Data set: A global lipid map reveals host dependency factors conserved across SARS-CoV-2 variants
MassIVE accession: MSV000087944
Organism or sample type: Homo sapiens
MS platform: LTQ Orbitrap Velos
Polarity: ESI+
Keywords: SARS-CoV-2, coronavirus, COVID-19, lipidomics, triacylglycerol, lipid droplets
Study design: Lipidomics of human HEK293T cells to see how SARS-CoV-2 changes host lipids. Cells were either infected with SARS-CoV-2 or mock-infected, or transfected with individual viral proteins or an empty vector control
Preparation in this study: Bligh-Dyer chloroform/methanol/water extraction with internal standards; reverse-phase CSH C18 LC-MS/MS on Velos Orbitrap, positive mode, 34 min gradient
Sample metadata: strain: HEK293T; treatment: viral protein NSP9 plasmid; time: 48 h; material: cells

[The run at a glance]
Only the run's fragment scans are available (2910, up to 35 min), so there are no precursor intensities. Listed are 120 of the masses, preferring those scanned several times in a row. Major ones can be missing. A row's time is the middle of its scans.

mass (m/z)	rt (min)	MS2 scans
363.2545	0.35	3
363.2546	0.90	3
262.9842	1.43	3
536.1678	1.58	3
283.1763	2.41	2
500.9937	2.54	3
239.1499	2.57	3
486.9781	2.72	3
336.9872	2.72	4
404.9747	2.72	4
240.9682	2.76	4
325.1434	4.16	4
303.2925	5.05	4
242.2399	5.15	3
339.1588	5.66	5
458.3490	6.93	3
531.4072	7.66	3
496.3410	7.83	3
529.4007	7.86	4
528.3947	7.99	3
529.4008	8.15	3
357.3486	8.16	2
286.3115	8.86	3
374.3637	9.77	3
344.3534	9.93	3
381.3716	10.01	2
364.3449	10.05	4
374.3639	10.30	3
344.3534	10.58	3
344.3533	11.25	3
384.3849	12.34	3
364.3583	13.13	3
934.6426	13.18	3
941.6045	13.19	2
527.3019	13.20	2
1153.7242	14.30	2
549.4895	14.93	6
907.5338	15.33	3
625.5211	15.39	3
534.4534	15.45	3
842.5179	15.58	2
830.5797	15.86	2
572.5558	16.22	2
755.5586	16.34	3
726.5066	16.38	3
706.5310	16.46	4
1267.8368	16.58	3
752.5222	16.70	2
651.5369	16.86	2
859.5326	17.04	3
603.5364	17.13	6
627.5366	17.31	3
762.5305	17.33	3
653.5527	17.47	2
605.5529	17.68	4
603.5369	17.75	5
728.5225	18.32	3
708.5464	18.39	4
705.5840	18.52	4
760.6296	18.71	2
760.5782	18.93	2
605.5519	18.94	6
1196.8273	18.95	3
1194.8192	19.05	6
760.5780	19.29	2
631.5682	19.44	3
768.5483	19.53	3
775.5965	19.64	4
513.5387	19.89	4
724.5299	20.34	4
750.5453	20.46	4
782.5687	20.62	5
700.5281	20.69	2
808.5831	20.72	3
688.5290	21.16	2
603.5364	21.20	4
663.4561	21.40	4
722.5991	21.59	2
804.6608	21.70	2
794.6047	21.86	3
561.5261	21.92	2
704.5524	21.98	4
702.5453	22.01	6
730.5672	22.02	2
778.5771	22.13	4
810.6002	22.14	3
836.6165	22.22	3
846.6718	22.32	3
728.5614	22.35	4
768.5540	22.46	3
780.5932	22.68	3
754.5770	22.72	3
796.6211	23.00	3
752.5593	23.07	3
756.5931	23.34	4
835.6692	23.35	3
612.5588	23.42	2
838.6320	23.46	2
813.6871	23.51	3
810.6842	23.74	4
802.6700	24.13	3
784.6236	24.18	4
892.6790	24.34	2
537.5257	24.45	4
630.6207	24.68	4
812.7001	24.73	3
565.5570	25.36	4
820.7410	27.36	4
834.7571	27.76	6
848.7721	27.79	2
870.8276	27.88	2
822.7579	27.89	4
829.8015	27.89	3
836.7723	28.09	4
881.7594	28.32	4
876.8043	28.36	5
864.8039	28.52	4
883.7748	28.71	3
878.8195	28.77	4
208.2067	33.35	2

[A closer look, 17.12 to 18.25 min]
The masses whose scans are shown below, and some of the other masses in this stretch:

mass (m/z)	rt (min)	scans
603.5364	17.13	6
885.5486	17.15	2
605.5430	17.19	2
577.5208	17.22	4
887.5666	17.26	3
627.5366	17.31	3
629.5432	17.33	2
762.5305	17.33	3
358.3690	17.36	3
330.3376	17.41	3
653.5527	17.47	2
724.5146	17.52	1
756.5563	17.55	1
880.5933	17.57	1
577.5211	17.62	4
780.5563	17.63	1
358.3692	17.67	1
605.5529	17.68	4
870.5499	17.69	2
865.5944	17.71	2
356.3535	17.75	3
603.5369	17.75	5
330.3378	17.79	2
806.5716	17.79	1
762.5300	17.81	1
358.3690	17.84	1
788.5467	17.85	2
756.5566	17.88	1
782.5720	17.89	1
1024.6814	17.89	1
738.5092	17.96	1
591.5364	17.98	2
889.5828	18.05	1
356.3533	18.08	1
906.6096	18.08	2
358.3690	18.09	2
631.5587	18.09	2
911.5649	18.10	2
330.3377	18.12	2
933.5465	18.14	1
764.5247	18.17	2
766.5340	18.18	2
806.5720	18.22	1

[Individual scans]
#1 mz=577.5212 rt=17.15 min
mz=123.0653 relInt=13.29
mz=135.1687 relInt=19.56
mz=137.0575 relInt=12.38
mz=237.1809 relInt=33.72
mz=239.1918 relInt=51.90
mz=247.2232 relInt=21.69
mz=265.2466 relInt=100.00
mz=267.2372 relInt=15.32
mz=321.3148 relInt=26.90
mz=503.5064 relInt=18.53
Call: The ion is C37H69O4+. This scan alone may not settle the call. Much of the strong signal is not assigned to this ion.

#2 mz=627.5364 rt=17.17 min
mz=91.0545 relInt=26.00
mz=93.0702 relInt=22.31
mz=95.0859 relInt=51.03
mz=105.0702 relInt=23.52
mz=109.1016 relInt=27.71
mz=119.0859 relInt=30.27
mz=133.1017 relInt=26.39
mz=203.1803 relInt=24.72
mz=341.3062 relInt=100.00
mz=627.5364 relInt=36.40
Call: Best ion formula, uncertain: C41H71O4+.
Peaks:
  91.0545 C7H7+
  93.0702 C7H9+
  95.0859 C7H11+
  105.0702 C8H9+
  109.1016 C8H13+
  119.0859 C9H11+
  133.1017 C10H13+
  203.1803 C15H23+
  341.3062 C21H41O3+
  627.5364 C41H71O4+ (precursor)

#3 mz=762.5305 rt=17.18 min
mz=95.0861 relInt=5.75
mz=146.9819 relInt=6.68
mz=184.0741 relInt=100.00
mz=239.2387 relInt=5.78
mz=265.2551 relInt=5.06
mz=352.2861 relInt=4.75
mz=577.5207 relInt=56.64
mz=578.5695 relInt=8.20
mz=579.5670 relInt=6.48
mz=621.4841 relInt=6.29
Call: Tentatively the lipid PS 34:1 (C40H76NO10P, [M+H]+). Confidence 0.50.
Peaks:
  95.0861 C7H11+
  184.0741 C5H15NO4P+
  239.2387 C16H31O+
  352.2861 C21H38NO3+
  577.5207 C37H69O4+ loss of C3H8NO6P

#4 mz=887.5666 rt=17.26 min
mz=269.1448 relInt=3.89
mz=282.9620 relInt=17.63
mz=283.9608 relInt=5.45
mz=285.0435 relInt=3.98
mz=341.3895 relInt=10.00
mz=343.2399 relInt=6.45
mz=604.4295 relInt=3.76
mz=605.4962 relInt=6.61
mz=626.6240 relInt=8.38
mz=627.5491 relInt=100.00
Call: Probably PI 38:4, C47H83O13P, as [M+H]+. This scan alone may not settle the call. Confidence 0.75.
Peaks:
  343.2399 C19H36O3P+
  627.5491 C38H76O4P+

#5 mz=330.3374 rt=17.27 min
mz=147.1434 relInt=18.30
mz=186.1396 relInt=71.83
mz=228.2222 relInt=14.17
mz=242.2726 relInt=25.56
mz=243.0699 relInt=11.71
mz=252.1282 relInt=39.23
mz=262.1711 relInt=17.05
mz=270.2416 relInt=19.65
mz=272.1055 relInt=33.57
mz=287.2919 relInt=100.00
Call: Best ion formula, uncertain: C20H44NO2+. This scan alone may not settle the call. Much of the strong signal is not assigned to this ion.

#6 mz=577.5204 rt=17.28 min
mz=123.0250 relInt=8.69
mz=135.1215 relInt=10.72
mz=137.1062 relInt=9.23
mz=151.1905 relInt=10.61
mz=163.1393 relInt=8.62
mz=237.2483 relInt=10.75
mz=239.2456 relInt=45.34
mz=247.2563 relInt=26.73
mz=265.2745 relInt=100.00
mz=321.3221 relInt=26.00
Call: The ion is C37H69O4+. This scan alone may not settle the call. Much of the strong signal is not assigned to this ion.

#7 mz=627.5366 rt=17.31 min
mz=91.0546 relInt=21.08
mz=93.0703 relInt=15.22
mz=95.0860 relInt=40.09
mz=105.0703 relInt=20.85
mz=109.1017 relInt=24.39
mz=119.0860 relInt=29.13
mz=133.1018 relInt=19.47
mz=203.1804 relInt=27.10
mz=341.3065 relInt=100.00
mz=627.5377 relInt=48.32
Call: Best ion formula, uncertain: C41H71O4+.
Peaks:
  91.0546 C7H7+
  93.0703 C7H9+
  95.0860 C7H11+
  105.0703 C8H9+
  109.1017 C8H13+
  119.0860 C9H11+
  133.1018 C10H13+
  203.1804 C15H23+
  341.3065 C21H41O3+
  627.5377 C41H71O4+ (precursor)

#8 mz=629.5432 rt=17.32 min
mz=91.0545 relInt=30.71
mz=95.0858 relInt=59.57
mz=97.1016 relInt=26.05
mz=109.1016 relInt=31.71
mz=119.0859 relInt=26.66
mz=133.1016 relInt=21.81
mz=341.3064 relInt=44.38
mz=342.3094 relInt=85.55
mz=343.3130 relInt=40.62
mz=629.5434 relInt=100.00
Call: Fragments with one fitting formula: 133.1016 C10H13+, 119.0859 C9H11+, 109.1016 C8H13+, 97.1016 C7H13+, 95.0858 C7H11+, 91.0545 C7H7+. Often a marker: 91.0545 (benzyl or tropylium); isomers are possible.

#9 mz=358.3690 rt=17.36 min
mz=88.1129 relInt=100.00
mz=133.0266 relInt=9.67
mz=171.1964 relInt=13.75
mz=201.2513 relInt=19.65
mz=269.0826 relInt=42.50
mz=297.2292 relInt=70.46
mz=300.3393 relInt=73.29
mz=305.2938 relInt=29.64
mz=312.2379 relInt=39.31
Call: The ion is C22H48NO2+. Much of the strong signal is not assigned to this ion.

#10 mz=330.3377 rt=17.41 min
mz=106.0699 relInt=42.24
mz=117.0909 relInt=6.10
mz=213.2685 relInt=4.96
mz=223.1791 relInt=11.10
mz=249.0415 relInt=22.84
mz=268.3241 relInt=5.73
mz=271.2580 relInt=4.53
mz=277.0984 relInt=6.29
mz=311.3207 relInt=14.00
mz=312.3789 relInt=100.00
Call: Best ion formula, uncertain: C20H44NO2+. Much of the strong signal is not assigned to this ion.

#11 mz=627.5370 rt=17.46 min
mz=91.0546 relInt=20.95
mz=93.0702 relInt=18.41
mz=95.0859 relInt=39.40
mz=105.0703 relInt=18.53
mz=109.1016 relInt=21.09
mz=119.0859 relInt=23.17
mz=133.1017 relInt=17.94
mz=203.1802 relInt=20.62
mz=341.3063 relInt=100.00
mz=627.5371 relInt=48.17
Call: Best ion formula, uncertain: C41H71O4+.
Peaks:
  91.0546 C7H7+
  93.0702 C7H9+
  95.0859 C7H11+
  105.0703 C8H9+
  109.1016 C8H13+
  119.0859 C9H11+
  133.1017 C10H13+
  203.1802 C15H23+
  341.3063 C21H41O3+
  627.5371 C41H71O4+ (precursor)

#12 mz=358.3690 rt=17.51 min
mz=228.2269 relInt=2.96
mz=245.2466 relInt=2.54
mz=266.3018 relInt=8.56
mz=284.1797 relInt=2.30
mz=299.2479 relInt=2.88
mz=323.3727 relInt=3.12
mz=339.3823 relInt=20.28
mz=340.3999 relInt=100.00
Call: Best ion formula, uncertain: C22H48NO2+. Much of the strong signal is not assigned to this ion.

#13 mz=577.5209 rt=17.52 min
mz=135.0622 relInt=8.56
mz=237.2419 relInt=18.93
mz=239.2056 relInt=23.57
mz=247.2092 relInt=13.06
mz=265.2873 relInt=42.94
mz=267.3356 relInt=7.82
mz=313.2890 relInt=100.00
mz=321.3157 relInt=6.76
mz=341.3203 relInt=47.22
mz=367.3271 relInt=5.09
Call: Best ion formula, uncertain: C37H69O4+.

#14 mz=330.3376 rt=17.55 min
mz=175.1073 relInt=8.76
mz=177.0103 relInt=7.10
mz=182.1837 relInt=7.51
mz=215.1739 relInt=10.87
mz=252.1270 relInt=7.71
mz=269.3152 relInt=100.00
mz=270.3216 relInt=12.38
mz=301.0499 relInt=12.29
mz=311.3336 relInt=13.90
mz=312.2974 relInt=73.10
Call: Best ion formula, uncertain: C20H44NO2+. This scan alone may not settle the call. Much of the strong signal is not assigned to this ion.

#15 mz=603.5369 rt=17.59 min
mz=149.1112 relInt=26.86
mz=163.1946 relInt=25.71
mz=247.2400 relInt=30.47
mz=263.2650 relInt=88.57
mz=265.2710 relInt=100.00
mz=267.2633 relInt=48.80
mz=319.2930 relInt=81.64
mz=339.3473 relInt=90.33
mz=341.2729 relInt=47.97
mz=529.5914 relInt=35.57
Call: Best ion formula, uncertain: C39H71O4+. This scan alone may not settle the call. Much of the strong signal is not assigned to this ion.

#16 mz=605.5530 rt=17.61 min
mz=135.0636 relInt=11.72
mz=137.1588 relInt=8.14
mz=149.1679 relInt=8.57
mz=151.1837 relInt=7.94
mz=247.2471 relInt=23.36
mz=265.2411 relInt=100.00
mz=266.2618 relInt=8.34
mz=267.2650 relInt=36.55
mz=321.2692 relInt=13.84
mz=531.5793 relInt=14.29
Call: The ion is C39H73O4+. This scan alone may not settle the call. Much of the strong signal is not assigned to this ion.

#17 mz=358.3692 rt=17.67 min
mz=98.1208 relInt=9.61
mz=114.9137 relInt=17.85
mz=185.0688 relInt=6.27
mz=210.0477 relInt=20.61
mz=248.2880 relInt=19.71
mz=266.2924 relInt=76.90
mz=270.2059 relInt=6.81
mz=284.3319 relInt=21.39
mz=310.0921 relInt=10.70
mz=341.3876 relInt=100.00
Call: Best ion formula, uncertain: C22H48NO2+. Much of the strong signal is not assigned to this ion.

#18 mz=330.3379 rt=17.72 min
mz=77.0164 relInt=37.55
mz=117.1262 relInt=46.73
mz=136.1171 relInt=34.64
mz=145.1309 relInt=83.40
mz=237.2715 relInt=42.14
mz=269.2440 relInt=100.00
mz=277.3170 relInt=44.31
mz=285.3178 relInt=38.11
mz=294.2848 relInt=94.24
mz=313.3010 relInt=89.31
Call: The ion is C20H44NO2+. This scan alone may not settle the call. Much of the strong signal is not assigned to this ion.

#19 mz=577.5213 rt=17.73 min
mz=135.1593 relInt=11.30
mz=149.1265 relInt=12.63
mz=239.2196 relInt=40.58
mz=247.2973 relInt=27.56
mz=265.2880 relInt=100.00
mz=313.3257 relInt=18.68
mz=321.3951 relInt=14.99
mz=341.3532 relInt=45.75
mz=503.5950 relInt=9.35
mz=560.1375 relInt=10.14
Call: The ion is C37H69O4+. This scan alone may not settle the call. Much of the strong signal is not assigned to this ion.

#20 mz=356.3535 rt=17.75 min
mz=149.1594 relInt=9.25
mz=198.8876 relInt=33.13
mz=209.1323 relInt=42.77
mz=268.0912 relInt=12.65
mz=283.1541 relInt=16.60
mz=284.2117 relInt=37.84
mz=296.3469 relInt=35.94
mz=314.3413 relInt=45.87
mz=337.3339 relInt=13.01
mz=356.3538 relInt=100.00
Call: The ion is C22H46NO2+. Much of the strong signal is not assigned to this ion.

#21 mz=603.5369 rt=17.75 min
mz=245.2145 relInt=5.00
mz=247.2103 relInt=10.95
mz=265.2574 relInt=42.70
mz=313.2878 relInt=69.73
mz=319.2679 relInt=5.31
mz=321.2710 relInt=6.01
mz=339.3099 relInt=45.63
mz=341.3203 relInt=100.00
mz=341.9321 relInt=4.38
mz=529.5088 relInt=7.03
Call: The ion is C39H71O4+. This scan alone may not settle the call.

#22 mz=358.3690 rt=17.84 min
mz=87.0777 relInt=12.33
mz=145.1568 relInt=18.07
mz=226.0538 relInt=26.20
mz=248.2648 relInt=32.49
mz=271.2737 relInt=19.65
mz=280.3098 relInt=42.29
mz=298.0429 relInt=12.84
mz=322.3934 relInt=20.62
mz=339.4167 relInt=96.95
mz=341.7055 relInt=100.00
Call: Best ion formula, uncertain: C22H48NO2+.

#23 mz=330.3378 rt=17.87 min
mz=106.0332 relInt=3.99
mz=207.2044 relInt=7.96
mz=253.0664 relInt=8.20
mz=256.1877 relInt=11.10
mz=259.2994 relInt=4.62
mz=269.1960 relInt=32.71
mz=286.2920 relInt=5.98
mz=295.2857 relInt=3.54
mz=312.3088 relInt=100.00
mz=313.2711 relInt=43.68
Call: The ion is C20H44NO2+. This scan alone may not settle the call. Much of the strong signal is not assigned to this ion.

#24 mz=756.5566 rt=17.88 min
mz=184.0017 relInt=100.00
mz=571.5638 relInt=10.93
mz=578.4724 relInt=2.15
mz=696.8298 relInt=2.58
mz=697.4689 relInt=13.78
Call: Probably PC 34:3, C42H78NO8P, as [M+H]+. This scan alone may not settle the call. Confidence 0.76.
Peaks:
  184.0017 C3H7NO6P+

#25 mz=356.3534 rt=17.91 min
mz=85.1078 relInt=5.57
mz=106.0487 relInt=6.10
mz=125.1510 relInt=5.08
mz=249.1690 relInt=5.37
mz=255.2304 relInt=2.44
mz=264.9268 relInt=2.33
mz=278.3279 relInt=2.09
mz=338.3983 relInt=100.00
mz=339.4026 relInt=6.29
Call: Best ion formula, uncertain: C22H46NO2+. Much of the strong signal is not assigned to this ion.

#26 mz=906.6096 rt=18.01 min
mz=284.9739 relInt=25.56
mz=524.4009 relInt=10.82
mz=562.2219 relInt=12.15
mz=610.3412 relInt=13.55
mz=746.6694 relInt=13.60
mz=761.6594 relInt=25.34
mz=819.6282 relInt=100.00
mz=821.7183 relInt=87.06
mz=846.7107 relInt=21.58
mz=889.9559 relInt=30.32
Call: Best ion formula, uncertain: C47H89NO13P+. This scan alone may not settle the call. Much of the strong signal is not assigned to this ion.

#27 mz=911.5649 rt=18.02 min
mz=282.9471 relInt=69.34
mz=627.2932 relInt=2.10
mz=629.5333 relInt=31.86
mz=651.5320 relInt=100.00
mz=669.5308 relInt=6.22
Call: Best ion formula, uncertain: C47H85NaO13P+. This scan alone may not settle the call.

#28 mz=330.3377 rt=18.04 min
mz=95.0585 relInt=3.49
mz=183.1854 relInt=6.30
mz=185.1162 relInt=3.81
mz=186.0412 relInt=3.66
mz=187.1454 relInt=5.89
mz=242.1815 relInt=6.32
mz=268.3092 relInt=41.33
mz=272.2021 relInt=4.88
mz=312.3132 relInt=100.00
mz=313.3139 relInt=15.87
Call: Best ion formula, uncertain: C20H44NO2+. Much of the strong signal is not assigned to this ion.

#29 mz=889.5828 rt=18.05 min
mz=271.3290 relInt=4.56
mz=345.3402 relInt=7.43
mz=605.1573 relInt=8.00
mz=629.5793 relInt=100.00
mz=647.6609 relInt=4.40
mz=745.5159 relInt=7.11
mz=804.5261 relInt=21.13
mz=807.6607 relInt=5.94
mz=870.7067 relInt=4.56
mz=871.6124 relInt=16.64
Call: Tentatively the lipid PI 38:3 (C47H85O13P, [M+H]+). This scan alone may not settle the call. Confidence 0.69.

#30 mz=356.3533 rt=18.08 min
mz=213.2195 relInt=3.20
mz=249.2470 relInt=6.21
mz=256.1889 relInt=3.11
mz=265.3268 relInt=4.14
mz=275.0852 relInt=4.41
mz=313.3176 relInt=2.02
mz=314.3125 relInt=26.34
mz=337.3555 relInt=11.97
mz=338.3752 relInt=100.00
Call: Best ion formula, uncertain: C22H46NO2+. Much of the strong signal is not assigned to this ion.

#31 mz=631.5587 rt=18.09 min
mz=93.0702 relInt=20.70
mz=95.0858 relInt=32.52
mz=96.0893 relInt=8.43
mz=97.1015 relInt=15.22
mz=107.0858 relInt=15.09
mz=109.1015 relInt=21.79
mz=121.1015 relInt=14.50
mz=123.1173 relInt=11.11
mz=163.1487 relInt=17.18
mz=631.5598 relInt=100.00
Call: Ranked ion formulas (unconfirmed): C43H71N2O+, score 0.08. Fragments with one fitting formula: 163.1487 C12H19+, 123.1173 C9H15+, 121.1015 C9H13+, 109.1015 C8H13+, 107.0858 C8H11+, 97.1015 C7H13+, 95.0858 C7H11+, 93.0702 C7H9+.

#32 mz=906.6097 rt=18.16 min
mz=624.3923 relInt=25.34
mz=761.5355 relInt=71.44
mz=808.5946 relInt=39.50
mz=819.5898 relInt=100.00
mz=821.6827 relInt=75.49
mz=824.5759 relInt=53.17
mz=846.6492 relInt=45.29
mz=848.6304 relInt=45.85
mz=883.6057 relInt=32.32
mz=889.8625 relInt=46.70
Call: Best ion formula, uncertain: C47H89NO13P+. This scan alone may not settle the call.

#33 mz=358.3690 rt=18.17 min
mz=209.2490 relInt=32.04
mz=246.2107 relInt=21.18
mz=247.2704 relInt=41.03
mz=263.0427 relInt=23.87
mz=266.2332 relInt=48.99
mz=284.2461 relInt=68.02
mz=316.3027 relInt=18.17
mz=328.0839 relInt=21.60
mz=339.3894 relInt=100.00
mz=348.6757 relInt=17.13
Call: The ion is C22H48NO2+. This scan alone may not settle the call.

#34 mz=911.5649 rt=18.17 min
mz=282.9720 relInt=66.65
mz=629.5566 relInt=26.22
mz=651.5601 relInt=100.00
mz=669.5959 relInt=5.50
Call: Appears at about the same time as scan 29, and the two masses fit one molecule, C47H85O13P, as [M+H]+ there and [M+Na]+ here. That would make the ion C47H85NaO13P+.

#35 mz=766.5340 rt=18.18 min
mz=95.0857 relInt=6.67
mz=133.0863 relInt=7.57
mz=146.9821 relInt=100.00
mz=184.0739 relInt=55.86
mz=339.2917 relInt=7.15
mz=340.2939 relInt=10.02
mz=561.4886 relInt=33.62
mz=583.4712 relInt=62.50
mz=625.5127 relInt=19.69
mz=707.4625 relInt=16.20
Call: Fragments with one fitting formula: 133.0863 C6H13O3+, 95.0857 C7H11+.

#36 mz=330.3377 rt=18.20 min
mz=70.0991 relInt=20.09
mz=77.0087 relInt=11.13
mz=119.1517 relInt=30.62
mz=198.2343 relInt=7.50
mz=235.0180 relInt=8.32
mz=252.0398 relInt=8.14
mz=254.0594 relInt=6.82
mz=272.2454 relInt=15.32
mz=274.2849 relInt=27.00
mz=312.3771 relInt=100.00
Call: Best ion formula, uncertain: C20H44NO2+. This scan alone may not settle the call. Much of the strong signal is not assigned to this ion.

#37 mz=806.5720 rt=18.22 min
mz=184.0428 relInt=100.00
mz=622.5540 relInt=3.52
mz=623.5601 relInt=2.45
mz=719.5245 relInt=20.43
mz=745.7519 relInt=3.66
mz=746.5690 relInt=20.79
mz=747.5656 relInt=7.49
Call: Best ion formula, uncertain: C46H81NO8P+.

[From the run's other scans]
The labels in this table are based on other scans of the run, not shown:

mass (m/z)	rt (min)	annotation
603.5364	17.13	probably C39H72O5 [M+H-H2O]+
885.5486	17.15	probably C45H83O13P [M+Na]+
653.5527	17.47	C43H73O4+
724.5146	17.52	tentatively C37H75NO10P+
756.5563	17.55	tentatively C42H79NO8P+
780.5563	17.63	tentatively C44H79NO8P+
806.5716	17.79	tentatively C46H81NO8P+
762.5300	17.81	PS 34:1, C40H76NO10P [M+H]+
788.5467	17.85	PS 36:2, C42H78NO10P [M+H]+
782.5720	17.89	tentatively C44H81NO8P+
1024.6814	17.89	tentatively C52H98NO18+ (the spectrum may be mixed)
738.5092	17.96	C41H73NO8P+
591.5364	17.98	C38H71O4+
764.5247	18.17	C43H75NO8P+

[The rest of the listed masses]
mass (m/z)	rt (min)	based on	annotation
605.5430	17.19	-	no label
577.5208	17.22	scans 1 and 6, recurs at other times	probably C37H69O4+ (the spectrum may be mixed) (perhaps background, or a peak's tail)
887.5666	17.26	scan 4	likely PI 38:4, C47H83O13P [M+H]+
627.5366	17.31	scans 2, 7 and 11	tentatively C41H71O4+
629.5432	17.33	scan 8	no label
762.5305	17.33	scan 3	tentatively PS 34:1, C40H76NO10P [M+H]+
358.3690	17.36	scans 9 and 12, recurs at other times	probably C22H48NO2+ (the spectrum may be mixed) (perhaps background, or a peak's tail)
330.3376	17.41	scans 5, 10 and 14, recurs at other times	tentatively C20H44NO2+ (the spectrum may be mixed) (perhaps background, or a peak's tail)
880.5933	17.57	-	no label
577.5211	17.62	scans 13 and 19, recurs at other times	tentatively C37H69O4+ (perhaps background, or a peak's tail)
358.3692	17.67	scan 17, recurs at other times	tentatively C22H48NO2+ (the spectrum may be mixed) (perhaps background, or a peak's tail)
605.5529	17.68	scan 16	probably C39H73O4+ (the spectrum may be mixed)
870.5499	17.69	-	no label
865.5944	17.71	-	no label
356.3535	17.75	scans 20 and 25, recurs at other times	probably C22H46NO2+ (the spectrum may be mixed) (perhaps background, or a peak's tail)
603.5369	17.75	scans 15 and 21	tentatively C39H71O4+ (the spectrum may be mixed)
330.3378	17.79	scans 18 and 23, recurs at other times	probably C20H44NO2+ (the spectrum may be mixed) (perhaps background, or a peak's tail)
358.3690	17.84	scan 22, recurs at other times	tentatively C22H48NO2+ (perhaps background, or a peak's tail)
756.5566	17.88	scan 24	likely PC 34:3, C42H78NO8P [M+H]+
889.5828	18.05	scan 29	tentatively PI 38:3, C47H85O13P [M+H]+
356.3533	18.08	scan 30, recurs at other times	tentatively C22H46NO2+ (the spectrum may be mixed) (perhaps background, or a peak's tail)
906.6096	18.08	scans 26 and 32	tentatively C47H89NO13P+ (the spectrum may be mixed)
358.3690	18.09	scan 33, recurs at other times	probably C22H48NO2+ (perhaps background, or a peak's tail)
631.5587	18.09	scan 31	no label
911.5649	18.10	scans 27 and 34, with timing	probably [M+Na]+ of the molecule that gives 889.5828 (tentatively PI 38:3)
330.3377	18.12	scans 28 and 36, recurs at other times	tentatively C20H44NO2+ (the spectrum may be mixed) (perhaps background, or a peak's tail)
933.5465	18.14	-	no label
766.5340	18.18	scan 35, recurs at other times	no label (perhaps background, or a peak's tail)
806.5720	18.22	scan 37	tentatively C46H81NO8P+

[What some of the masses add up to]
- At 18.05 min, 2 masses probably come from one molecule, tentatively PI 38:3 (C47H85O13P): 889.5828 [M+H]+ and 911.5649 [M+Na]+.